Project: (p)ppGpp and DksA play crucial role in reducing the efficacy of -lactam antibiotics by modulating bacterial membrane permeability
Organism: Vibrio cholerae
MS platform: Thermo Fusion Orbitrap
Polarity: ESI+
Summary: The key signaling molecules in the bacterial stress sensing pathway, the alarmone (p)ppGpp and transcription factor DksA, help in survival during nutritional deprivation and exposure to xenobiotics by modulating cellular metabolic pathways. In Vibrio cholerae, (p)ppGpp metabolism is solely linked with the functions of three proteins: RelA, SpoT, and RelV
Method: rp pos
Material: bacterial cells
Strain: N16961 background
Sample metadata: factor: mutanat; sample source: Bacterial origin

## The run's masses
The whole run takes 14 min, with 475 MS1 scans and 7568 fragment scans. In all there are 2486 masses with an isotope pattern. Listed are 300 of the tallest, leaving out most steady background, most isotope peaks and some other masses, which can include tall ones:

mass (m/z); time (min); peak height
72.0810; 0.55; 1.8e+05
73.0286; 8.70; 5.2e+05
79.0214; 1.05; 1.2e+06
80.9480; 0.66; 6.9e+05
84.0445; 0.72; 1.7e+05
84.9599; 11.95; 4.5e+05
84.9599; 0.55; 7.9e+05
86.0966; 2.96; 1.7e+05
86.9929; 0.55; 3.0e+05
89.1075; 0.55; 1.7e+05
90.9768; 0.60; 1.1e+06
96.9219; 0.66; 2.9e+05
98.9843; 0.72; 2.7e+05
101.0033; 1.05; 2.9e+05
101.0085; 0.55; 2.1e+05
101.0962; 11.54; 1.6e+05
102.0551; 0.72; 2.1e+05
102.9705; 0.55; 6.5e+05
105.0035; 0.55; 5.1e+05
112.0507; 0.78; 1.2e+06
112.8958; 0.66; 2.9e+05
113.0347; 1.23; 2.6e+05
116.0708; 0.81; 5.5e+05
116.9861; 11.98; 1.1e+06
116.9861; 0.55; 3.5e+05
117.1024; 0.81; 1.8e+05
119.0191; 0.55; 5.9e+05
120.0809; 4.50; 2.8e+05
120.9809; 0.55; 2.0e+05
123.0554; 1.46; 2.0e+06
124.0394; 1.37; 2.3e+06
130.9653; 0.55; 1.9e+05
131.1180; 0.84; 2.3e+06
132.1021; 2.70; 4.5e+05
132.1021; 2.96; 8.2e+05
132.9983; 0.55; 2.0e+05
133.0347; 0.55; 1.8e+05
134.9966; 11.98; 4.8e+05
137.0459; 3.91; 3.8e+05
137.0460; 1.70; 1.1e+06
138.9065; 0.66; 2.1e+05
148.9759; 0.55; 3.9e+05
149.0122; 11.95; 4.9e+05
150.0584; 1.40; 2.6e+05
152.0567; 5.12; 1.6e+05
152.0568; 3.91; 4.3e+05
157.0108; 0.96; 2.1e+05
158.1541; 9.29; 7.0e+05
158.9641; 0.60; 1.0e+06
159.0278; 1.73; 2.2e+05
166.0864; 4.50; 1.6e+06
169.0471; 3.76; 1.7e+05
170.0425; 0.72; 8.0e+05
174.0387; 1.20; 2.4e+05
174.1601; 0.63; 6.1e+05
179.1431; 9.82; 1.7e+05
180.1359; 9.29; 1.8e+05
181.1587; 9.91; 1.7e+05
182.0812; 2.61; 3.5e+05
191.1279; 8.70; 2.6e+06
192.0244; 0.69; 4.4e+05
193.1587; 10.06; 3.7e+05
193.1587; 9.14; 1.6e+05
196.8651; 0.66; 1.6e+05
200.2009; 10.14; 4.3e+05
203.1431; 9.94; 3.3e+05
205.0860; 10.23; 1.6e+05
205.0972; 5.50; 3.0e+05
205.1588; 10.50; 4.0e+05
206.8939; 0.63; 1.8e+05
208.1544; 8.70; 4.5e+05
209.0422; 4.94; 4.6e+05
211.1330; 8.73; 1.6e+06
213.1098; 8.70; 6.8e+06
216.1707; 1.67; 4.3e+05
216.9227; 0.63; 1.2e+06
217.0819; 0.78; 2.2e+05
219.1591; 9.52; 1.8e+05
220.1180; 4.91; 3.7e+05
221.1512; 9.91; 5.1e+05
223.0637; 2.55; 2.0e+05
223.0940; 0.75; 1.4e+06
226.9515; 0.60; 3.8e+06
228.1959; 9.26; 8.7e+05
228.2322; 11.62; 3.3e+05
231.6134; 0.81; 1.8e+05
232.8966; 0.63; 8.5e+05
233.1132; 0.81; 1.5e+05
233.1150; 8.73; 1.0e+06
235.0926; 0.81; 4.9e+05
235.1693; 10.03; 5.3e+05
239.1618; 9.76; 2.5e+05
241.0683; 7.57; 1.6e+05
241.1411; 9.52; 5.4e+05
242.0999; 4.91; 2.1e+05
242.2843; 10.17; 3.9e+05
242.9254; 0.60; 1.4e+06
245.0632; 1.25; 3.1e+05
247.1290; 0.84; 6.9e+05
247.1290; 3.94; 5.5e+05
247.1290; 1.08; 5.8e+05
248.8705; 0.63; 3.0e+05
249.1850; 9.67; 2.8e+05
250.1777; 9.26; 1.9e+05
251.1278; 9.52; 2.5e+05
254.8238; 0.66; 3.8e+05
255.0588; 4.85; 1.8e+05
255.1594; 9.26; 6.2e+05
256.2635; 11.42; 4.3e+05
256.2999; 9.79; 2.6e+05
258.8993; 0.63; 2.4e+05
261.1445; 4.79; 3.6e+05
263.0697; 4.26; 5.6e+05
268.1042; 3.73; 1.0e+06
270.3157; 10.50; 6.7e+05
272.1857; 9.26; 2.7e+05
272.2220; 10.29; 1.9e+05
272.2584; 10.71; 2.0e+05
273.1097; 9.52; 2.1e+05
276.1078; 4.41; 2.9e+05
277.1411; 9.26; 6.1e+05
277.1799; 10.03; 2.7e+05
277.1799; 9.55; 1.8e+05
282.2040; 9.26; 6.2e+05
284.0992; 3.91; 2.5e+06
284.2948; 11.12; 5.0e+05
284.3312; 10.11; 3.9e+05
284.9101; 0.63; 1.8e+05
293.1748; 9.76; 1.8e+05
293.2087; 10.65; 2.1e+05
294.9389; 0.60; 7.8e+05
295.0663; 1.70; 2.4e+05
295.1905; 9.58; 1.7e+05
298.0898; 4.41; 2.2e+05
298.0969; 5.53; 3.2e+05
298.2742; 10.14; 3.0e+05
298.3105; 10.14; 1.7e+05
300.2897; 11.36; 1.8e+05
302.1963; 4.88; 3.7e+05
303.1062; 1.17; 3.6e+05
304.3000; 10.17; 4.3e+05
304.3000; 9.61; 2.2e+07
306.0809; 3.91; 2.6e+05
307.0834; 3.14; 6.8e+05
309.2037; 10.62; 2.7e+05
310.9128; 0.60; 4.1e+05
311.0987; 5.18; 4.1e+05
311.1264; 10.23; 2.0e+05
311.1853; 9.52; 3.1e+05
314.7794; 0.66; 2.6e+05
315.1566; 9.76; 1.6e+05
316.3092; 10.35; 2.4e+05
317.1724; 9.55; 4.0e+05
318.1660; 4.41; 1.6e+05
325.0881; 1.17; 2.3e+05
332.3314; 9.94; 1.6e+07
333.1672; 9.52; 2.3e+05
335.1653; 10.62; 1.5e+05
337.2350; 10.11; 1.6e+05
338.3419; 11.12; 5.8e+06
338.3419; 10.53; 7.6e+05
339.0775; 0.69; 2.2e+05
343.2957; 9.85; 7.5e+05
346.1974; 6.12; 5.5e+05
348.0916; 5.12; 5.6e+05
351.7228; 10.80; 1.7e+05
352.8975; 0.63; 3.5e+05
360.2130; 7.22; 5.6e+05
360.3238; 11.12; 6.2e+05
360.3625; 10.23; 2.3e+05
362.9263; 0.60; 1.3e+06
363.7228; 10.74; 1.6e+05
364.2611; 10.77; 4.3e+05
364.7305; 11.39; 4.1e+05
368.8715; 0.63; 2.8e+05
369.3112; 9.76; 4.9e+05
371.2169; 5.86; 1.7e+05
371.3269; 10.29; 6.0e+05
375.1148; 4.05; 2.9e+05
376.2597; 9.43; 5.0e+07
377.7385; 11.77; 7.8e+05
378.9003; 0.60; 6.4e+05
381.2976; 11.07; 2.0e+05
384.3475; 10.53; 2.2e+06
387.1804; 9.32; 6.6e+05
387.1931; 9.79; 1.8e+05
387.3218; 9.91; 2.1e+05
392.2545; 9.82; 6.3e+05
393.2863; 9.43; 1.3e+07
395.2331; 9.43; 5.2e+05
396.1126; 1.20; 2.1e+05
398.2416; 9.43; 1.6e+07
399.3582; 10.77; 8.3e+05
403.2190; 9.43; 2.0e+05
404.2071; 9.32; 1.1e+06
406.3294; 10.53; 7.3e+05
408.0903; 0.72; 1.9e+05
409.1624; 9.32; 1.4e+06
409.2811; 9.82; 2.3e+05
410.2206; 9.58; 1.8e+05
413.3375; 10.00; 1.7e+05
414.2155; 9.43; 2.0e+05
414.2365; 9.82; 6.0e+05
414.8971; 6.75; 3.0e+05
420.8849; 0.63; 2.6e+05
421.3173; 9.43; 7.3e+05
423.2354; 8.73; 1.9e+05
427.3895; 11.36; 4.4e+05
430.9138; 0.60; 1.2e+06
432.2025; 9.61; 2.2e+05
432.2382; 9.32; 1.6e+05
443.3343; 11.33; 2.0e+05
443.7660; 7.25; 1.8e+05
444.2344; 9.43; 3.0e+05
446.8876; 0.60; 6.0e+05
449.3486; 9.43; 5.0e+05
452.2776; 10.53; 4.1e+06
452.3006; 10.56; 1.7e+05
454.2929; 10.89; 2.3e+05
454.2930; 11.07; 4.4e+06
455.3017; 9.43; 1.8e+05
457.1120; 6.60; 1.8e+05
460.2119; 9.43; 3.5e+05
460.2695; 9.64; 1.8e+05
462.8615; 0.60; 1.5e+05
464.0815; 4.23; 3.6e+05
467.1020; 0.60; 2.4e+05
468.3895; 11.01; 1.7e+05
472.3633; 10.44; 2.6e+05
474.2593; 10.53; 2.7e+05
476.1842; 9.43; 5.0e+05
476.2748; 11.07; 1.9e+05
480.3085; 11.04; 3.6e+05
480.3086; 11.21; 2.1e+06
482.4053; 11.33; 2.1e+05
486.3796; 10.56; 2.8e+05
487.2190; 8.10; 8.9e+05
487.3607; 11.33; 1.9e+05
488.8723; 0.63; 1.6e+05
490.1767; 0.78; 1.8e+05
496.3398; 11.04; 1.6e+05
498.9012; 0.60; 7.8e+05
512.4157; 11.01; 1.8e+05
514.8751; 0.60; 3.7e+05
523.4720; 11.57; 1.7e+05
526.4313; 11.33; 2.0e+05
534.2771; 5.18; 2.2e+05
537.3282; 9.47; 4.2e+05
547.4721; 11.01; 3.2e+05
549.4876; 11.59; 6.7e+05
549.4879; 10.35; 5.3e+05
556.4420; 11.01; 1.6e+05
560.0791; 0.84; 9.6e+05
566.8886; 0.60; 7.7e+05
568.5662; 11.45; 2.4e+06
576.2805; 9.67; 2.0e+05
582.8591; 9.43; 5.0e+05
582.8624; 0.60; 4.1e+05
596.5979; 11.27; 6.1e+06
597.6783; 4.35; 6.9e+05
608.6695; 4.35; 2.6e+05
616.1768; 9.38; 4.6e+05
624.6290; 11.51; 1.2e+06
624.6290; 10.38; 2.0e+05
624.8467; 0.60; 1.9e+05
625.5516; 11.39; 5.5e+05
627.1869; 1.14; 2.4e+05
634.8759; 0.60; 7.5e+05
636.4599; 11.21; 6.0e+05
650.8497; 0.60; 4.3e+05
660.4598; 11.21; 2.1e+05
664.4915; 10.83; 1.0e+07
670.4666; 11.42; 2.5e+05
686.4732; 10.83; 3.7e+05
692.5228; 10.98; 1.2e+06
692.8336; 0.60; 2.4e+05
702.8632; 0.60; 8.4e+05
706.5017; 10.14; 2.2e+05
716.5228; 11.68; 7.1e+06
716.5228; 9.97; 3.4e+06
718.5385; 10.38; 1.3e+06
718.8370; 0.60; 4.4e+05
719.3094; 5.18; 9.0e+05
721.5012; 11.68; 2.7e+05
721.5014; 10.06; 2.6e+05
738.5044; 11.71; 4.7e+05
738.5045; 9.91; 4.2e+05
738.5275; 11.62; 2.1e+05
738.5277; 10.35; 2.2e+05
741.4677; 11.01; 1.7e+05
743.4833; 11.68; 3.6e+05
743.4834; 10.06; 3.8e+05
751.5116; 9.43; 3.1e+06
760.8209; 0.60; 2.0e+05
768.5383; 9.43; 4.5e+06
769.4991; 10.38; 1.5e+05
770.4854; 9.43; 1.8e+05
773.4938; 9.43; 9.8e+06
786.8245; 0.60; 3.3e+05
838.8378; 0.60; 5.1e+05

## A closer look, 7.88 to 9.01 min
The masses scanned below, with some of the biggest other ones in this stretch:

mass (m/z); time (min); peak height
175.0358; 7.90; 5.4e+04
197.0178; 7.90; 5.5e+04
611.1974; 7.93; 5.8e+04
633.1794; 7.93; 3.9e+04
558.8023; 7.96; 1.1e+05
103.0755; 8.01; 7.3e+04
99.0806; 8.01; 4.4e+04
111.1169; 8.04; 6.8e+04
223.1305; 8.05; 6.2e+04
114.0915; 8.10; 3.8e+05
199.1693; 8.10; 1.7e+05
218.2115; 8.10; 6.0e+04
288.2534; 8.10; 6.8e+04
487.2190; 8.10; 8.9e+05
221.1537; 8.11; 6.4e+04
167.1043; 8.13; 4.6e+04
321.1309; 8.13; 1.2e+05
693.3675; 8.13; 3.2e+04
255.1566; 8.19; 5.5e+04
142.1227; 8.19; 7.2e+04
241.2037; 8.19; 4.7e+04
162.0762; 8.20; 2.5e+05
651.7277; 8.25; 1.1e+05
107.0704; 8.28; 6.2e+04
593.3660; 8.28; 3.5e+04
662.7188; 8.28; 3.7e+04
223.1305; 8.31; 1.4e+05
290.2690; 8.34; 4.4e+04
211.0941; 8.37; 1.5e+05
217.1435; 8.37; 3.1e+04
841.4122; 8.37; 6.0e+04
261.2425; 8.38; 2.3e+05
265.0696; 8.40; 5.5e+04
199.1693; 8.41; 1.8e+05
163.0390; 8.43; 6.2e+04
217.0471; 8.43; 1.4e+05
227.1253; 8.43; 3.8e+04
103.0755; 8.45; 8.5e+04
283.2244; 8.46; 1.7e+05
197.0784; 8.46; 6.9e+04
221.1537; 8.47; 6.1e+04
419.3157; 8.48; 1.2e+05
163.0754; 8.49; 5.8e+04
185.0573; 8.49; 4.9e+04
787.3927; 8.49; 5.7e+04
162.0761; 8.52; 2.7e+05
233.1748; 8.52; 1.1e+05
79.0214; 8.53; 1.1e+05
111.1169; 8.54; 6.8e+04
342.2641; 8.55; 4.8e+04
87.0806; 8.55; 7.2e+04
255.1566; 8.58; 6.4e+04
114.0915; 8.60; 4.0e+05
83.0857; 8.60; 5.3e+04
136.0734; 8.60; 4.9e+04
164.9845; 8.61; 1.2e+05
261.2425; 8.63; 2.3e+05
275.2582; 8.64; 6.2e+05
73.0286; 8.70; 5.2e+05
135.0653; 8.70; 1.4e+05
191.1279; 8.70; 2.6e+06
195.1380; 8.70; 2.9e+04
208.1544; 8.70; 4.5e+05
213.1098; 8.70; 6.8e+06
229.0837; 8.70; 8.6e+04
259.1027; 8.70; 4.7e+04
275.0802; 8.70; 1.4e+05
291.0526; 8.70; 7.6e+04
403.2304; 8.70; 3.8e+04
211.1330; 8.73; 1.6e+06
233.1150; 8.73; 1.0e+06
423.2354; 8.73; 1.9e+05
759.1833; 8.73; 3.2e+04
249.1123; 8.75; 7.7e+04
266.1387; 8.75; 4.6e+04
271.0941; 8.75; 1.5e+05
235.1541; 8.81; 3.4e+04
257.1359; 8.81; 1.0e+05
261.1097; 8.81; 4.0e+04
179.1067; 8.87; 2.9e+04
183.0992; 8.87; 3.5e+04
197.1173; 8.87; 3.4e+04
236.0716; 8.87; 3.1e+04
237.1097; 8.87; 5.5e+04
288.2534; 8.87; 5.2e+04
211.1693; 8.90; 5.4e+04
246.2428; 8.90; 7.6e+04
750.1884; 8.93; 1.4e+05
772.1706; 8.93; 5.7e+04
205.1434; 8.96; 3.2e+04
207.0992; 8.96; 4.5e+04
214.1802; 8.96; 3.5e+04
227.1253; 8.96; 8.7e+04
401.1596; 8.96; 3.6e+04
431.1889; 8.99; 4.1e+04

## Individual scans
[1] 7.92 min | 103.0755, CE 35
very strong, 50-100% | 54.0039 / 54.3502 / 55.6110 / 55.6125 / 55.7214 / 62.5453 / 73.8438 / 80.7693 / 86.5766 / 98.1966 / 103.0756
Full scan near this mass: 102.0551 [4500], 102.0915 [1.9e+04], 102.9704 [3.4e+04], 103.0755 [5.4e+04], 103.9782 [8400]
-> Ion formula C5H11O2+; adduct and structure open. This scan alone may not settle the call. Much of the strong signal is not assigned to this ion.

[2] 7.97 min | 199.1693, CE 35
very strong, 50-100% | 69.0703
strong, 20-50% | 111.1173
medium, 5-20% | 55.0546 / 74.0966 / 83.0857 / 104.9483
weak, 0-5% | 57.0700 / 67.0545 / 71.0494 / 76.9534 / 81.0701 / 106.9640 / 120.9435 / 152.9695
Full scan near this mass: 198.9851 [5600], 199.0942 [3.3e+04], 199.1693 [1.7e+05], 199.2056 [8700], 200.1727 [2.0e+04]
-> Ion formula C12H23O2+; adduct and structure open. (p = 1.00).
Assigned peaks: 55.0546 C4H7+; 69.0703 C5H9+; 83.0857 C6H11+; 111.1173 C8H15+ (C4H8O2 lost)

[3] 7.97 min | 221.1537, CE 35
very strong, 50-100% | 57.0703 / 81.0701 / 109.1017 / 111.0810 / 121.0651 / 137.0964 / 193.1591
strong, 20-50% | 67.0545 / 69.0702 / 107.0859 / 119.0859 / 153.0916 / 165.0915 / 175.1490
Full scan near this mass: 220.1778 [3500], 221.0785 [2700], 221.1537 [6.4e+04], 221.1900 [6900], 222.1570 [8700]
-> Ion formula C14H21O2+; adduct and structure open. (p = 1.00).
Assigned peaks: 57.0703 C4H9+; 67.0545 C5H7+; 69.0702 C5H9+; 81.0701 C6H9+; 107.0859 C8H11+; 109.1017 C8H13+; 111.0810 C7H11O+; 119.0859 C9H11+; 121.0651 C8H9O+; 137.0964 C9H13O+ (C5H8O lost); 153.0916 C9H13O2+ (C5H8 lost); 165.0915 C10H13O2+ (C4H8 lost); 175.1490 C13H19+ (CH2O2 lost); 193.1591 C13H21O+ (CO lost)

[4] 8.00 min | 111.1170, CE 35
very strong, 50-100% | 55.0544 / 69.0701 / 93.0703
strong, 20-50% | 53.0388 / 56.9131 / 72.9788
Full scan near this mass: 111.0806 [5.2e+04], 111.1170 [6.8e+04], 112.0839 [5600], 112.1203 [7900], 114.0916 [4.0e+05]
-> Ion formula C8H15+; adduct and structure open. (p = 1.00).
Assigned peaks: 53.0388 C4H5+ (C4H10 lost); 55.0544 C4H7+ (C4H8 lost); 69.0701 C5H9+ (C3H6 lost)

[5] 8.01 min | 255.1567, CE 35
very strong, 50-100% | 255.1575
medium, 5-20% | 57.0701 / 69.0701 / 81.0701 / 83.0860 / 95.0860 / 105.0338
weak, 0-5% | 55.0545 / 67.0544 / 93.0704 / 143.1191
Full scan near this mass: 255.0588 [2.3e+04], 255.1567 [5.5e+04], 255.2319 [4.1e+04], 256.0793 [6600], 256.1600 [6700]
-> Ion formula C12H24NaO4+; adduct and structure open. This ion alone may not settle the call. (p = 0.96).
Assigned peaks: 55.0545 C4H7+; 57.0701 C4H9+; 67.0544 C5H7+; 69.0701 C5H9+; 81.0701 C6H9+; 83.0860 C6H11+; 93.0704 C7H9+; 95.0860 C7H11+; 255.1575 precursor

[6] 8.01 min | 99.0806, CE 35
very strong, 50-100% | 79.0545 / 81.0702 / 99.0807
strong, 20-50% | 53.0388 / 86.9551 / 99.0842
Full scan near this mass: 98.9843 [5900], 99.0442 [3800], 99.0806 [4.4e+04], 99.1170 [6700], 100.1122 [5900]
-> Likely formula C6H10O ([M+H]+, ion C6H11O+). (p = 0.97).
Assigned peaks: 53.0388 C4H5+ (C2H6O lost); 81.0702 C6H9+ (H2O lost); 99.0807 precursor
Structure candidates for C6H10O [M+H]+, most likely first: Methylpentynol, C#CC(C)(O)CC (0.17); Cyclohexanone, O=C1CCCCC1 (0.06); 1-cyclobutylethanone, CC(=O)C1CCC1 (0.05); other (0.72)

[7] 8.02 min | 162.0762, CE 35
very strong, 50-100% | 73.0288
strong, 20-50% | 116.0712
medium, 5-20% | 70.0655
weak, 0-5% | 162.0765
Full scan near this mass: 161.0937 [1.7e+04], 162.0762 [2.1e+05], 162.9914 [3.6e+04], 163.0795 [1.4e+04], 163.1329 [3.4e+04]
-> Ion formula C6H12NO4+; adduct and structure open. (p = 0.99).
Assigned peaks: 70.0655 C4H8N+ (C2H4O4 lost); 73.0288 C3H5O2+ (C3H7NO2 lost); 116.0712 C5H10NO2+ (CH2O2 lost); 162.0765 precursor

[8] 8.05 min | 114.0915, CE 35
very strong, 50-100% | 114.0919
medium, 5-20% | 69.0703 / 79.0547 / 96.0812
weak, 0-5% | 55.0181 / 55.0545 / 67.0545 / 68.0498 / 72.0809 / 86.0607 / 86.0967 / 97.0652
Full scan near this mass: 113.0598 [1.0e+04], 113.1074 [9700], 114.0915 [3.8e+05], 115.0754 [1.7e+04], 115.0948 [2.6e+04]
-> Ion formula C6H12NO+; adduct and structure open. (p = 1.00).
Assigned peaks: 55.0181 C3H3O+ (C3H9N lost); 55.0545 C4H7+ (C2H5NO lost); 67.0545 C5H7+ (CH5NO lost); 68.0498 C4H6N+ (C2H6O lost); 69.0703 C5H9+ (CH3NO lost); 72.0809 C4H10N+ (C2H2O lost); 79.0547 C6H7+ (H2O + NH3 lost); 86.0607 C4H8NO+ (C2H4 lost); 86.0967 C5H12N+ (CO lost); 96.0812 C6H10N+ (H2O lost); 97.0652 C6H9O+ (NH3 lost); 114.0919 precursor

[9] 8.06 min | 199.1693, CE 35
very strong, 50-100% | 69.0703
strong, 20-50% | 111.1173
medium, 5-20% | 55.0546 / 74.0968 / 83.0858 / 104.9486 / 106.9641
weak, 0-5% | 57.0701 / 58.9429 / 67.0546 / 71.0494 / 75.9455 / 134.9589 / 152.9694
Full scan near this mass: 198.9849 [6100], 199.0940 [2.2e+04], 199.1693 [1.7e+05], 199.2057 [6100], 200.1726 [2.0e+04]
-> Ion formula C12H23O2+; adduct and structure open. (p = 1.00).
Assigned peaks: 55.0546 C4H7+; 69.0703 C5H9+; 83.0858 C6H11+; 111.1173 C8H15+ (C4H8O2 lost)

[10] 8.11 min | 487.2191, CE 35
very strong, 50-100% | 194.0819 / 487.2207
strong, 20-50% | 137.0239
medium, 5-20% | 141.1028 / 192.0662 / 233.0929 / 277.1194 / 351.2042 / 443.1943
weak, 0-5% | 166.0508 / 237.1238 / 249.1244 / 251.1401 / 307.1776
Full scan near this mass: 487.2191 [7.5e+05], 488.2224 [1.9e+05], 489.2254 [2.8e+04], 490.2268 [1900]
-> Likely formula C24H30N4O7 ([M+H]+, ion C24H31N4O7+). (p = 0.96).
Assigned peaks: 137.0239 C7H5O3+; 141.1028 C7H13N2O+; 192.0662 C10H10NO3+; 194.0819 C10H12NO3+; 233.0929 C12H13N2O3+; 249.1244 C13H17N2O3+; 277.1194 C14H17N2O4+; 351.2042 C17H27N4O4+; 443.1943 C22H27N4O6+ (C2H4O lost); 487.2207 precursor
Structure candidates, most likely first: CC1OC(c2cccc(O)c2O)=NC1C(=O)NCCCNCCCNC(=O)c1cccc(O)c1O as [M+H]+ (in silico) (0.19); CC(O)C(NC(=O)c1cccc(O)c1O)C(=O)NCCCNCCCNC(=O)c1cccc(O)c1O as [M+H-H2O]+ (0.06); other (0.75)

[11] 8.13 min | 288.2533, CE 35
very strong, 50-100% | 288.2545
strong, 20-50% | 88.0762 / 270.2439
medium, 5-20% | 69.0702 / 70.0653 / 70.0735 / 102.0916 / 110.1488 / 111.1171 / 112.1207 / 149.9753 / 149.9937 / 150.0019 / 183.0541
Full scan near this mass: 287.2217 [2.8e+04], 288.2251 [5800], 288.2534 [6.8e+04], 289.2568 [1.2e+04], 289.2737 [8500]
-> Ion formula C16H34NO3+; adduct and structure open. (p = 0.99).
Assigned peaks: 69.0702 C5H9+; 70.0653 C4H8N+; 88.0762 C4H10NO+; 102.0916 C5H12NO+; 111.1171 C8H15+; 270.2439 C16H32NO2+ (H2O lost); 288.2545 precursor

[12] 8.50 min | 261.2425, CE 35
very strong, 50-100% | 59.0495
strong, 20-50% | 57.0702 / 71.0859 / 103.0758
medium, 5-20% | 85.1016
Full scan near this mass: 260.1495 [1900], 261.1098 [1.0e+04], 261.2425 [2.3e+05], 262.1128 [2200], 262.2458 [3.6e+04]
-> Likely formula C15H32O3 ([M+H]+, ion C15H33O3+). (p = 0.97). Class: Organooxygen compounds.
Assigned peaks: 57.0702 C4H9+; 59.0495 C3H7O+; 71.0859 C5H11+; 85.1016 C6H13+; 103.0758 C5H11O2+
Structure candidates for C15H32O3 [M+H]+, most likely first: 1-[2-(2-methoxyethoxy)ethoxy]decane, CCCCCCCCCCOCCOCCOC (0.45); other (0.55)

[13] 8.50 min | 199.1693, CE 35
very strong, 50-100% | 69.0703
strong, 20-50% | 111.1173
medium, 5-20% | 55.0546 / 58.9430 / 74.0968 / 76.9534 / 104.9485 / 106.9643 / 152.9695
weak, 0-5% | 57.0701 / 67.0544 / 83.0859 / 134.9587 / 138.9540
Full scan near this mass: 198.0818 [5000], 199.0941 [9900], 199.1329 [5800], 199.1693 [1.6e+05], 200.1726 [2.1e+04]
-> Ion formula C12H23O2+; adduct and structure open. (p = 1.00).
Assigned peaks: 55.0546 C4H7+; 69.0703 C5H9+; 83.0859 C6H11+; 111.1173 C8H15+ (C4H8O2 lost)

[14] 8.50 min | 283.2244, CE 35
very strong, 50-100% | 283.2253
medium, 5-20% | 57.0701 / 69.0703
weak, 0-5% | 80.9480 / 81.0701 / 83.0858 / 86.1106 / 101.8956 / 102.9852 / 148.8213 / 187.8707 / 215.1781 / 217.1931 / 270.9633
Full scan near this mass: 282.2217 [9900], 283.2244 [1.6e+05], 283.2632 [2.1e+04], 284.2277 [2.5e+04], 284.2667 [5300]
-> Likely formula C15H32O3 ([M+Na]+, ion C15H32NaO3+). (p = 0.90). Class: Organooxygen compounds. This ion alone may not settle the call.
Assigned peaks: 57.0701 C4H9+; 69.0703 C5H9+; 81.0701 C6H9+; 83.0858 C6H11+; 283.2253 precursor

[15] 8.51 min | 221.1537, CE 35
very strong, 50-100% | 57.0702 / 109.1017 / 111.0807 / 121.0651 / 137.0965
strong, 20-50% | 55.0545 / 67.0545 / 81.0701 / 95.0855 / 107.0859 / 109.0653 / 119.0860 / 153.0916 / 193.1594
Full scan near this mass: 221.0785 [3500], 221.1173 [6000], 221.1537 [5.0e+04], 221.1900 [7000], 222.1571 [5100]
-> Ion formula C14H21O2+; adduct and structure open. (p = 1.00).
Assigned peaks: 55.0545 C4H7+; 57.0702 C4H9+; 67.0545 C5H7+; 81.0701 C6H9+; 95.0855 C7H11+; 107.0859 C8H11+; 109.0653 C7H9O+; 109.1017 C8H13+; 111.0807 C7H11O+; 119.0860 C9H11+; 121.0651 C8H9O+; 137.0965 C9H13O+ (C5H8O lost); 153.0916 C9H13O2+ (C5H8 lost); 193.1594 C13H21O+ (CO lost)

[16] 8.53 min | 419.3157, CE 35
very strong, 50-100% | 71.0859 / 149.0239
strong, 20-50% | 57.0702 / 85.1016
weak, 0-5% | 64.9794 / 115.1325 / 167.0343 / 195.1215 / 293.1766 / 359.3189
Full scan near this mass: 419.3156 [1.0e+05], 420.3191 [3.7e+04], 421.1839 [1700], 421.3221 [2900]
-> Ion C26H43O4+; neutral C26H42O4, RDBE 6; structure open.
Assigned peaks: 57.0702 C4H9+; 71.0859 C5H11+; 85.1016 C6H13+; 149.0239 C8H5O3+; 167.0343 C8H7O4+

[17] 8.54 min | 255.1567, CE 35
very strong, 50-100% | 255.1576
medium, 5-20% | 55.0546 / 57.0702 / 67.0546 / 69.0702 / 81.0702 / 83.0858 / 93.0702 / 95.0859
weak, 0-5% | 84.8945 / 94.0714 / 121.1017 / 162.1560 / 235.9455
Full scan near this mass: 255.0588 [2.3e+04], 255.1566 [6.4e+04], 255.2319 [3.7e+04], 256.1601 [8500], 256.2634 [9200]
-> Ion formula C12H24NaO4+; adduct and structure open. This ion alone may not settle the call. (p = 0.96).
Assigned peaks: 55.0546 C4H7+; 57.0702 C4H9+; 67.0546 C5H7+; 69.0702 C5H9+; 81.0702 C6H9+; 83.0858 C6H11+; 93.0702 C7H9+; 95.0859 C7H11+; 121.1017 C9H13+; 255.1576 precursor

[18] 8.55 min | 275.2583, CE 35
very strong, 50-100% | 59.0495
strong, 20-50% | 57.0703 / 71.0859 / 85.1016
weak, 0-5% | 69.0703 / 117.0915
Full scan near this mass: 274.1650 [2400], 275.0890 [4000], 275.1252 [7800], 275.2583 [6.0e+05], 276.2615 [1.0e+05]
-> Likely formula C16H34O3 ([M+H]+, ion C16H35O3+). (p = 0.99).
Assigned peaks: 57.0703 C4H9+; 59.0495 C3H7O+; 71.0859 C5H11+; 85.1016 C6H13+; 117.0915 C6H13O2+
Structure candidates for C16H34O3 [M+H]+, most likely first: 1-(1-decoxypropan-2-yloxy)propan-2-ol, CCCCCCCCCCOCC(C)OCC(C)O (0.11); CC(C)CCCC(C)CCOCC(C)OCC(C)O (in silico) (0.08); other (0.81)

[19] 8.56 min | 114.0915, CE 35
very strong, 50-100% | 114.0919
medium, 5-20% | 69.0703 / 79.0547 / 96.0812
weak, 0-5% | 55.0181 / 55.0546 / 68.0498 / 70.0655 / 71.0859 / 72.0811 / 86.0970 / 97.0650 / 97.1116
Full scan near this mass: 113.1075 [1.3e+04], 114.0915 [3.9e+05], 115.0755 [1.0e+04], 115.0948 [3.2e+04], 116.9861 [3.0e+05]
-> Ion formula C6H12NO+; adduct and structure open. (p = 1.00).
Assigned peaks: 55.0181 C3H3O+ (C3H9N lost); 55.0546 C4H7+ (C2H5NO lost); 68.0498 C4H6N+ (C2H6O lost); 69.0703 C5H9+ (CH3NO lost); 70.0655 C4H8N+ (C2H4O lost); 71.0859 C5H11+ (HNCO lost); 72.0811 C4H10N+ (C2H2O lost); 79.0547 C6H7+ (H2O + NH3 lost); 86.0970 C5H12N+ (CO lost); 96.0812 C6H10N+ (H2O lost); 97.0650 C6H9O+ (NH3 lost); 114.0919 precursor

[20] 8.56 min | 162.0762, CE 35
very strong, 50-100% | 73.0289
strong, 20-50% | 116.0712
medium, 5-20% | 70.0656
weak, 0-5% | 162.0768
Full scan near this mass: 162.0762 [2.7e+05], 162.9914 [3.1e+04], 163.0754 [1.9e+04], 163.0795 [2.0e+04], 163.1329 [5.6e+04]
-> Ion formula C6H12NO4+; adduct and structure open. (p = 0.99).
Assigned peaks: 70.0656 C4H8N+ (C2H4O4 lost); 73.0289 C3H5O2+ (C3H7NO2 lost); 116.0712 C5H10NO2+ (CH2O2 lost); 162.0768 precursor

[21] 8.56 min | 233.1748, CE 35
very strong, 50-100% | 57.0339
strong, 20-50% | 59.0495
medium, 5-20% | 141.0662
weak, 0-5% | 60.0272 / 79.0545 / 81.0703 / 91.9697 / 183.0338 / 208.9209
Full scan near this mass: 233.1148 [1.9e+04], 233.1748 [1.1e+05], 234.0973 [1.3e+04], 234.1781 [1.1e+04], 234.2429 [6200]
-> Ion formula C12H25O4+; adduct and structure open. (p = 0.98).
Assigned peaks: 57.0339 C3H5O+; 59.0495 C3H7O+; 79.0545 C6H7+
Structure candidates, most likely first: C=CCOCC(C)OCC(C)OCC(C)O as [M+H]+ (0.05); Tetrapropylene glycol, CC(O)COC(C)COC(C)COC(C)CO as [M+H-H2O]+ (0.05); other (0.90)

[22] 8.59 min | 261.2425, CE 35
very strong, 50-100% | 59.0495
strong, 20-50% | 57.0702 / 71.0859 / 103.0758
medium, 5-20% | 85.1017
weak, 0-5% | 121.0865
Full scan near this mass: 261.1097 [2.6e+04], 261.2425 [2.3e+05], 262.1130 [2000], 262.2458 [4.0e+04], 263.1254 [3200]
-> Likely formula C15H32O3 ([M+H]+, ion C15H33O3+). (p = 0.97). Class: Organooxygen compounds.
Assigned peaks: 57.0702 C4H9+; 59.0495 C3H7O+; 71.0859 C5H11+; 85.1017 C6H13+; 103.0758 C5H11O2+
Structure candidates for C15H32O3 [M+H]+, most likely first: 1-[2-(2-methoxyethoxy)ethoxy]decane, CCCCCCCCCCOCCOCCOC (0.45); other (0.55)

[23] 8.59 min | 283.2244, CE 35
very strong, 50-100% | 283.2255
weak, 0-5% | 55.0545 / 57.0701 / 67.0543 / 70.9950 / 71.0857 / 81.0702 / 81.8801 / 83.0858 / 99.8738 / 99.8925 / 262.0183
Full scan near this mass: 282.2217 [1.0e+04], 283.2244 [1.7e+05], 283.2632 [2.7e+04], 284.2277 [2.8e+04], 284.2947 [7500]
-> Likely formula C15H32O3 ([M+Na]+, ion C15H32NaO3+). (p = 0.90). Class: Organooxygen compounds. This ion alone may not settle the call.
Assigned peaks: 55.0545 C4H7+; 57.0701 C4H9+; 67.0543 C5H7+; 71.0857 C5H11+; 81.0702 C6H9+; 83.0858 C6H11+; 283.2255 precursor

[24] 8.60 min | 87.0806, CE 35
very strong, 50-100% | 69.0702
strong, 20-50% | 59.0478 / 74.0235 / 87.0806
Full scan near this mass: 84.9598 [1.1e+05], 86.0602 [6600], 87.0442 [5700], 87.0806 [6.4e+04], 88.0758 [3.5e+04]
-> Likely formula C5H10O ([M+H]+, ion C5H11O+). (p = 0.73).
Assigned peaks: 69.0702 C5H9+ (H2O lost); 87.0806 precursor

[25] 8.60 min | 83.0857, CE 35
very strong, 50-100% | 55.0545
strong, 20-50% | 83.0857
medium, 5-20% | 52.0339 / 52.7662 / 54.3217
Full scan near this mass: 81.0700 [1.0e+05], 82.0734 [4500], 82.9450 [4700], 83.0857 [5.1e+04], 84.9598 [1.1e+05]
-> Ion formula C6H11+; adduct and structure open. This scan alone may not settle the call. (p = 0.97).
Assigned peaks: 55.0545 C4H7+ (C2H4 lost); 83.0857 precursor
Structure candidates for C6H12O [M+H-H2O]+, most likely first: 1-hexen-3-ol, C=CC(O)CCC (0.14); 3-Hexen-1-ol, CCC=CCCO (0.06); Cyclohexanol, OC1CCCCC1 (0.04); 3-Methyl-1-penten-3-ol, C=CC(C)(O)CC (0.04); other (0.72)

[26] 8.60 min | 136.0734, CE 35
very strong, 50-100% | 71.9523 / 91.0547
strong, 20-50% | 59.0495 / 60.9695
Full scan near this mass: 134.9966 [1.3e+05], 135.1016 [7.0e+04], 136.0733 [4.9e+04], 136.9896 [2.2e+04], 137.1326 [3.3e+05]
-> Ion formula C6H11NNaO+; adduct and structure open. This ion alone may not settle the call.

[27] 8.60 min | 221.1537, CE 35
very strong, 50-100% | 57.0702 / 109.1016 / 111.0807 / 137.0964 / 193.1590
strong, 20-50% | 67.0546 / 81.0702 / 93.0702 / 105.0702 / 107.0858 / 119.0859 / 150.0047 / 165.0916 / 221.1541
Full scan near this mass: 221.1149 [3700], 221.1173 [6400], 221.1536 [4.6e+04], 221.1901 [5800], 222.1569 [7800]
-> Ion formula C14H21O2+; adduct and structure open. (p = 1.00).
Assigned peaks: 57.0702 C4H9+; 67.0546 C5H7+; 81.0702 C6H9+; 93.0702 C7H9+; 105.0702 C8H9+; 107.0858 C8H11+; 109.1016 C8H13+; 111.0807 C7H11O+; 119.0859 C9H11+; 137.0964 C9H13O+ (C5H8O lost); 165.0916 C10H13O2+ (C4H8 lost); 193.1590 C13H21O+ (CO lost); 221.1541 precursor

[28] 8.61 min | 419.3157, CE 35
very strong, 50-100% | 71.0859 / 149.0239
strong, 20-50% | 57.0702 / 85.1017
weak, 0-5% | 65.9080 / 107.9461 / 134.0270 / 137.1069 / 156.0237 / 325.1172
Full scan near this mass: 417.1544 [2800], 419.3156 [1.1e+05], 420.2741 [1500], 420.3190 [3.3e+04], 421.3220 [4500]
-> Formula only (level 4): C26H42O4, [M+H]+.
Assigned peaks: 57.0702 C4H9+; 71.0859 C5H11+; 85.1017 C6H13+; 149.0239 C8H5O3+

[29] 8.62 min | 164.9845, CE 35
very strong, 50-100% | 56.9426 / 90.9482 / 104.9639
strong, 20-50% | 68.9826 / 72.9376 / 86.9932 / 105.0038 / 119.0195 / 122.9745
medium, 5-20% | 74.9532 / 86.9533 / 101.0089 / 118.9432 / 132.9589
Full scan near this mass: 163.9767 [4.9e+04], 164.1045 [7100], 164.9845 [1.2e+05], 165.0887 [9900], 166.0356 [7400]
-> Likely inorganic or metal-containing ion. (p = 0.80)

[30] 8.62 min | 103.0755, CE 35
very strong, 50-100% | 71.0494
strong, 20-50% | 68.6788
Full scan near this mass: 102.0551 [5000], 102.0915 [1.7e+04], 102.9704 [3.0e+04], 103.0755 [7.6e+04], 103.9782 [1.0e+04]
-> Ion formula C5H11O2+; adduct and structure open. This scan alone may not settle the call. (p = 0.98).
Assigned peaks: 71.0494 C4H7O+ (CH4O lost)
Structure candidates for C5H10O2 [M+H]+, most likely first: Methyl butyrate, CCCC(=O)OC (0.13); other (0.87)

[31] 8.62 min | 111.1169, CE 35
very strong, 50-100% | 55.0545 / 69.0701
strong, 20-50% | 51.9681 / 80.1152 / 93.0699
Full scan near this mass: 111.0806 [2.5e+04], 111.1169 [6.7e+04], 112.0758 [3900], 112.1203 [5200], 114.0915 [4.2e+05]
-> Ion formula C8H15+; adduct and structure open. (p = 1.00).
Assigned peaks: 55.0545 C4H7+ (C4H8 lost); 69.0701 C5H9+ (C3H6 lost)

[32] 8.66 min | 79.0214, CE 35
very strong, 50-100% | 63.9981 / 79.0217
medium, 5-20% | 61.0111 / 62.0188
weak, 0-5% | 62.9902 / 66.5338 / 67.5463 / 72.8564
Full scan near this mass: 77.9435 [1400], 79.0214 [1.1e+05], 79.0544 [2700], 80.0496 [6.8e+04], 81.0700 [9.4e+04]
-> Dimethyl sulfoxide, C[S+](C)[O-]; C2H6OS, [M+H]+. No standard was run. (p = 0.90).
Assigned peaks: 61.0111 C2H5S+ (H2O lost); 62.9902 CH3OS+ (CH4 lost); 79.0217 precursor
Structure candidates for C2H6OS [M+H]+, most likely first: Dimethyl sulfoxide, C[S+](C)[O-] (0.90); other (0.10)

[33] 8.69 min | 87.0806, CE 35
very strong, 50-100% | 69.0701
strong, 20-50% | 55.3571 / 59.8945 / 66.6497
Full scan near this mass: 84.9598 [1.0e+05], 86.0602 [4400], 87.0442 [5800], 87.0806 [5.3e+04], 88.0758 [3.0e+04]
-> Ion formula C5H11O+; adduct and structure open. Much of the strong signal is not assigned to this ion.

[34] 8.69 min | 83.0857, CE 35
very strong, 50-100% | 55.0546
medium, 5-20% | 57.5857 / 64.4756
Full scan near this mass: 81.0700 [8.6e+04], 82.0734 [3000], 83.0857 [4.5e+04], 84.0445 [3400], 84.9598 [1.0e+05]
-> Ion formula C6H11+; adduct and structure open. This scan alone may not settle the call. (p = 0.97).
Assigned peaks: 55.0546 C4H7+ (C2H4 lost)
Structure candidates for C6H12O [M+H-H2O]+, most likely first: 1-hexen-3-ol, C=CC(O)CCC (0.14); 3-Hexen-1-ol, CCC=CCCO (0.06); Cyclohexanol, OC1CCCCC1 (0.04); 3-Methyl-1-penten-3-ol, C=CC(C)(O)CC (0.04); other (0.72)

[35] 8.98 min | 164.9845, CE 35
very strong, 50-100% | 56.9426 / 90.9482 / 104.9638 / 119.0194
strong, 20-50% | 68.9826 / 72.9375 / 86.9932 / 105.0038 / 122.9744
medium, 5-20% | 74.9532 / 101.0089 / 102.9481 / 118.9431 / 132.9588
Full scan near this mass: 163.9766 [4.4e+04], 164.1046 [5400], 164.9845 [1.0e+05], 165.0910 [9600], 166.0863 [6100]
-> Likely inorganic or metal-containing ion. (p = 0.80)

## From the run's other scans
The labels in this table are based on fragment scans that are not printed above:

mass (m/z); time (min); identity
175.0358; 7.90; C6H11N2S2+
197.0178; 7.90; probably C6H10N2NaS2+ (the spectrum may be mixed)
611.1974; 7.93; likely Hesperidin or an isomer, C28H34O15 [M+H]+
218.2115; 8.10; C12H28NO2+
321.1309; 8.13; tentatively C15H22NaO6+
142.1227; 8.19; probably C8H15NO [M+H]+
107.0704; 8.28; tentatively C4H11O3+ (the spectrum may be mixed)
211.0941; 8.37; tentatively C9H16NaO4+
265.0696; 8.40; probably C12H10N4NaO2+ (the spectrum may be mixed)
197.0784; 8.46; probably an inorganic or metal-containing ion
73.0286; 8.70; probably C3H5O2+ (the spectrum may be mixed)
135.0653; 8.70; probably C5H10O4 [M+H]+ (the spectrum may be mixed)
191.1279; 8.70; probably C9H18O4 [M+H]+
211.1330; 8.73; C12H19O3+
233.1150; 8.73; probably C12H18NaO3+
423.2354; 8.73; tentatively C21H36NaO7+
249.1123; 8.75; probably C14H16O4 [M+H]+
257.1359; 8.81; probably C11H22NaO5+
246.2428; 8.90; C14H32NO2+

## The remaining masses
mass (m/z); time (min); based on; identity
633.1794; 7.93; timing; probably [M+Na]+ of the molecule that gives 611.1974 (likely Hesperidin or an isomer)
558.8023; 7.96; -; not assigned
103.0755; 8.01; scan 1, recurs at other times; probably C5H11O2+ (the spectrum may be mixed) (perhaps background, or a peak's tail)
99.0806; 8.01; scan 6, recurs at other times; probably C6H10O [M+H]+ (perhaps background, or a peak's tail)
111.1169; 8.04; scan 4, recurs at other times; C8H15+ (perhaps background, or a peak's tail)
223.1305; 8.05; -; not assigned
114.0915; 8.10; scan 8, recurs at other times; C6H12NO+ (perhaps background, or a peak's tail)
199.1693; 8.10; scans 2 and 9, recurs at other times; C12H23O2+ (perhaps background, or a peak's tail)
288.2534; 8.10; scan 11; C16H34NO3+
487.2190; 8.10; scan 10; probably C24H30N4O7 [M+H]+
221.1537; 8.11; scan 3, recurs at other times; C14H21O2+ (perhaps background, or a peak's tail)
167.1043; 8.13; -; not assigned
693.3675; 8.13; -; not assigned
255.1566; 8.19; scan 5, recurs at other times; probably C12H24NaO4+ (perhaps background, or a peak's tail)
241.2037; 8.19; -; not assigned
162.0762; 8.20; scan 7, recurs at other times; C6H12NO4+ (perhaps background, or a peak's tail)
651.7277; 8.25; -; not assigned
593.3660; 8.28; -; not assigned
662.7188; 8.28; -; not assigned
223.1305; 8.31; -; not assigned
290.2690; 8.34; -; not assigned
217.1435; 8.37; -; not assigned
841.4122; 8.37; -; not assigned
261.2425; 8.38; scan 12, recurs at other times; probably C15H32O3 [M+H]+ (perhaps background, or a peak's tail)
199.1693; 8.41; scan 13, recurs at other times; C12H23O2+ (perhaps background, or a peak's tail)
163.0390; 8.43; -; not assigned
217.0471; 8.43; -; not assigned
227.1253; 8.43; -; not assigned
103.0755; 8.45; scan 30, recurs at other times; probably C5H11O2+ (perhaps background, or a peak's tail)
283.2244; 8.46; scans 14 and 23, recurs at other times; probably C15H32O3 [M+Na]+ (perhaps background, or a peak's tail)
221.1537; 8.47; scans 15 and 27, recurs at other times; C14H21O2+ (perhaps background, or a peak's tail)
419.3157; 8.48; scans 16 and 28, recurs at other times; probably C26H42O4 [M+H]+ (perhaps background, or a peak's tail)
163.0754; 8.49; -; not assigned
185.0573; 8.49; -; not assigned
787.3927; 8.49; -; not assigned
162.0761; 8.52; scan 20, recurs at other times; C6H12NO4+ (perhaps background, or a peak's tail)
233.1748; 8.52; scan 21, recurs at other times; C12H25O4+ (perhaps background, or a peak's tail)
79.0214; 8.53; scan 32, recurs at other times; Dimethyl sulfoxide, C2H6OS [M+H]+, usually a lab contaminant (perhaps background, or a peak's tail)
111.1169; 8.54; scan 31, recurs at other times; C8H15+ (perhaps background, or a peak's tail)
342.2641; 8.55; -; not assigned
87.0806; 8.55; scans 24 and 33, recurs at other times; probably C5H10O [M+H]+ (perhaps background, or a peak's tail)
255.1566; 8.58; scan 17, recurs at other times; probably C12H24NaO4+ (perhaps background, or a peak's tail)
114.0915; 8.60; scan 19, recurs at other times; C6H12NO+ (perhaps background, or a peak's tail)
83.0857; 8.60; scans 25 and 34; probably C6H11+
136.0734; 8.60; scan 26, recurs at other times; probably C6H11NNaO+ (perhaps background, or a peak's tail)
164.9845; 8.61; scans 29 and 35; probably an inorganic or metal-containing ion
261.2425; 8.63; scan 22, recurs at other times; probably C15H32O3 [M+H]+ (perhaps background, or a peak's tail)
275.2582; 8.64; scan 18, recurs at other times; probably C16H34O3 [M+H]+ (perhaps background, or a peak's tail)
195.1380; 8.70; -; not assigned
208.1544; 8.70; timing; probably [M+NH4]+ of the molecule that gives 191.1279 (C9H18O4)
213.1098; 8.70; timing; probably [M+Na]+ of the molecule that gives 191.1279 (C9H18O4)
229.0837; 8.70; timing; probably [M+K]+ of the molecule that gives 191.1279 (C9H18O4)
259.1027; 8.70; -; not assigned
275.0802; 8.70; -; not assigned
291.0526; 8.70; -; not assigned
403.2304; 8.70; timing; probably [2M+Na]+ of the molecule that gives 191.1279 (C9H18O4)
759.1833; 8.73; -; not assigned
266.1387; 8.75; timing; probably [M+NH4]+ of the molecule that gives 249.1123 (C14H16O4)
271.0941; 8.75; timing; probably [M+Na]+ of the molecule that gives 249.1123 (C14H16O4)
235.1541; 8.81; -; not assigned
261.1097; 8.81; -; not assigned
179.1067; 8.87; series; probably a PEG-type polymer or detergent, in a series with steps of C2H4O
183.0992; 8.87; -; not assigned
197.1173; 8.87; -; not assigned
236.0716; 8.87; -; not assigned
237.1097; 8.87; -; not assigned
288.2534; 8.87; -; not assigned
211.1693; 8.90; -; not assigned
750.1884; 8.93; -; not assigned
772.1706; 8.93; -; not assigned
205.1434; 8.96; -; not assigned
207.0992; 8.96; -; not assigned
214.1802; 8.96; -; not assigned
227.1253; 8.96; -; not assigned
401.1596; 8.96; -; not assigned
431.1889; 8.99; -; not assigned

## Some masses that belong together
- At 7.93 min, 2 masses probably come from one molecule, likely Hesperidin or an isomer (C28H34O15): 611.1974 [M+H]+ and 633.1794 [M+Na]+.
- At 8.70 min, 5 masses probably come from one molecule, C9H18O4: 191.1279 [M+H]+, 213.1098 [M+Na]+, 208.1544 [M+NH4]+, 229.0837 [M+K]+ and 403.2304 [2M+Na]+.
- At 8.75 min, 3 masses probably come from one molecule, C14H16O4: 249.1123 [M+H]+, 271.0941 [M+Na]+ and 266.1387 [M+NH4]+.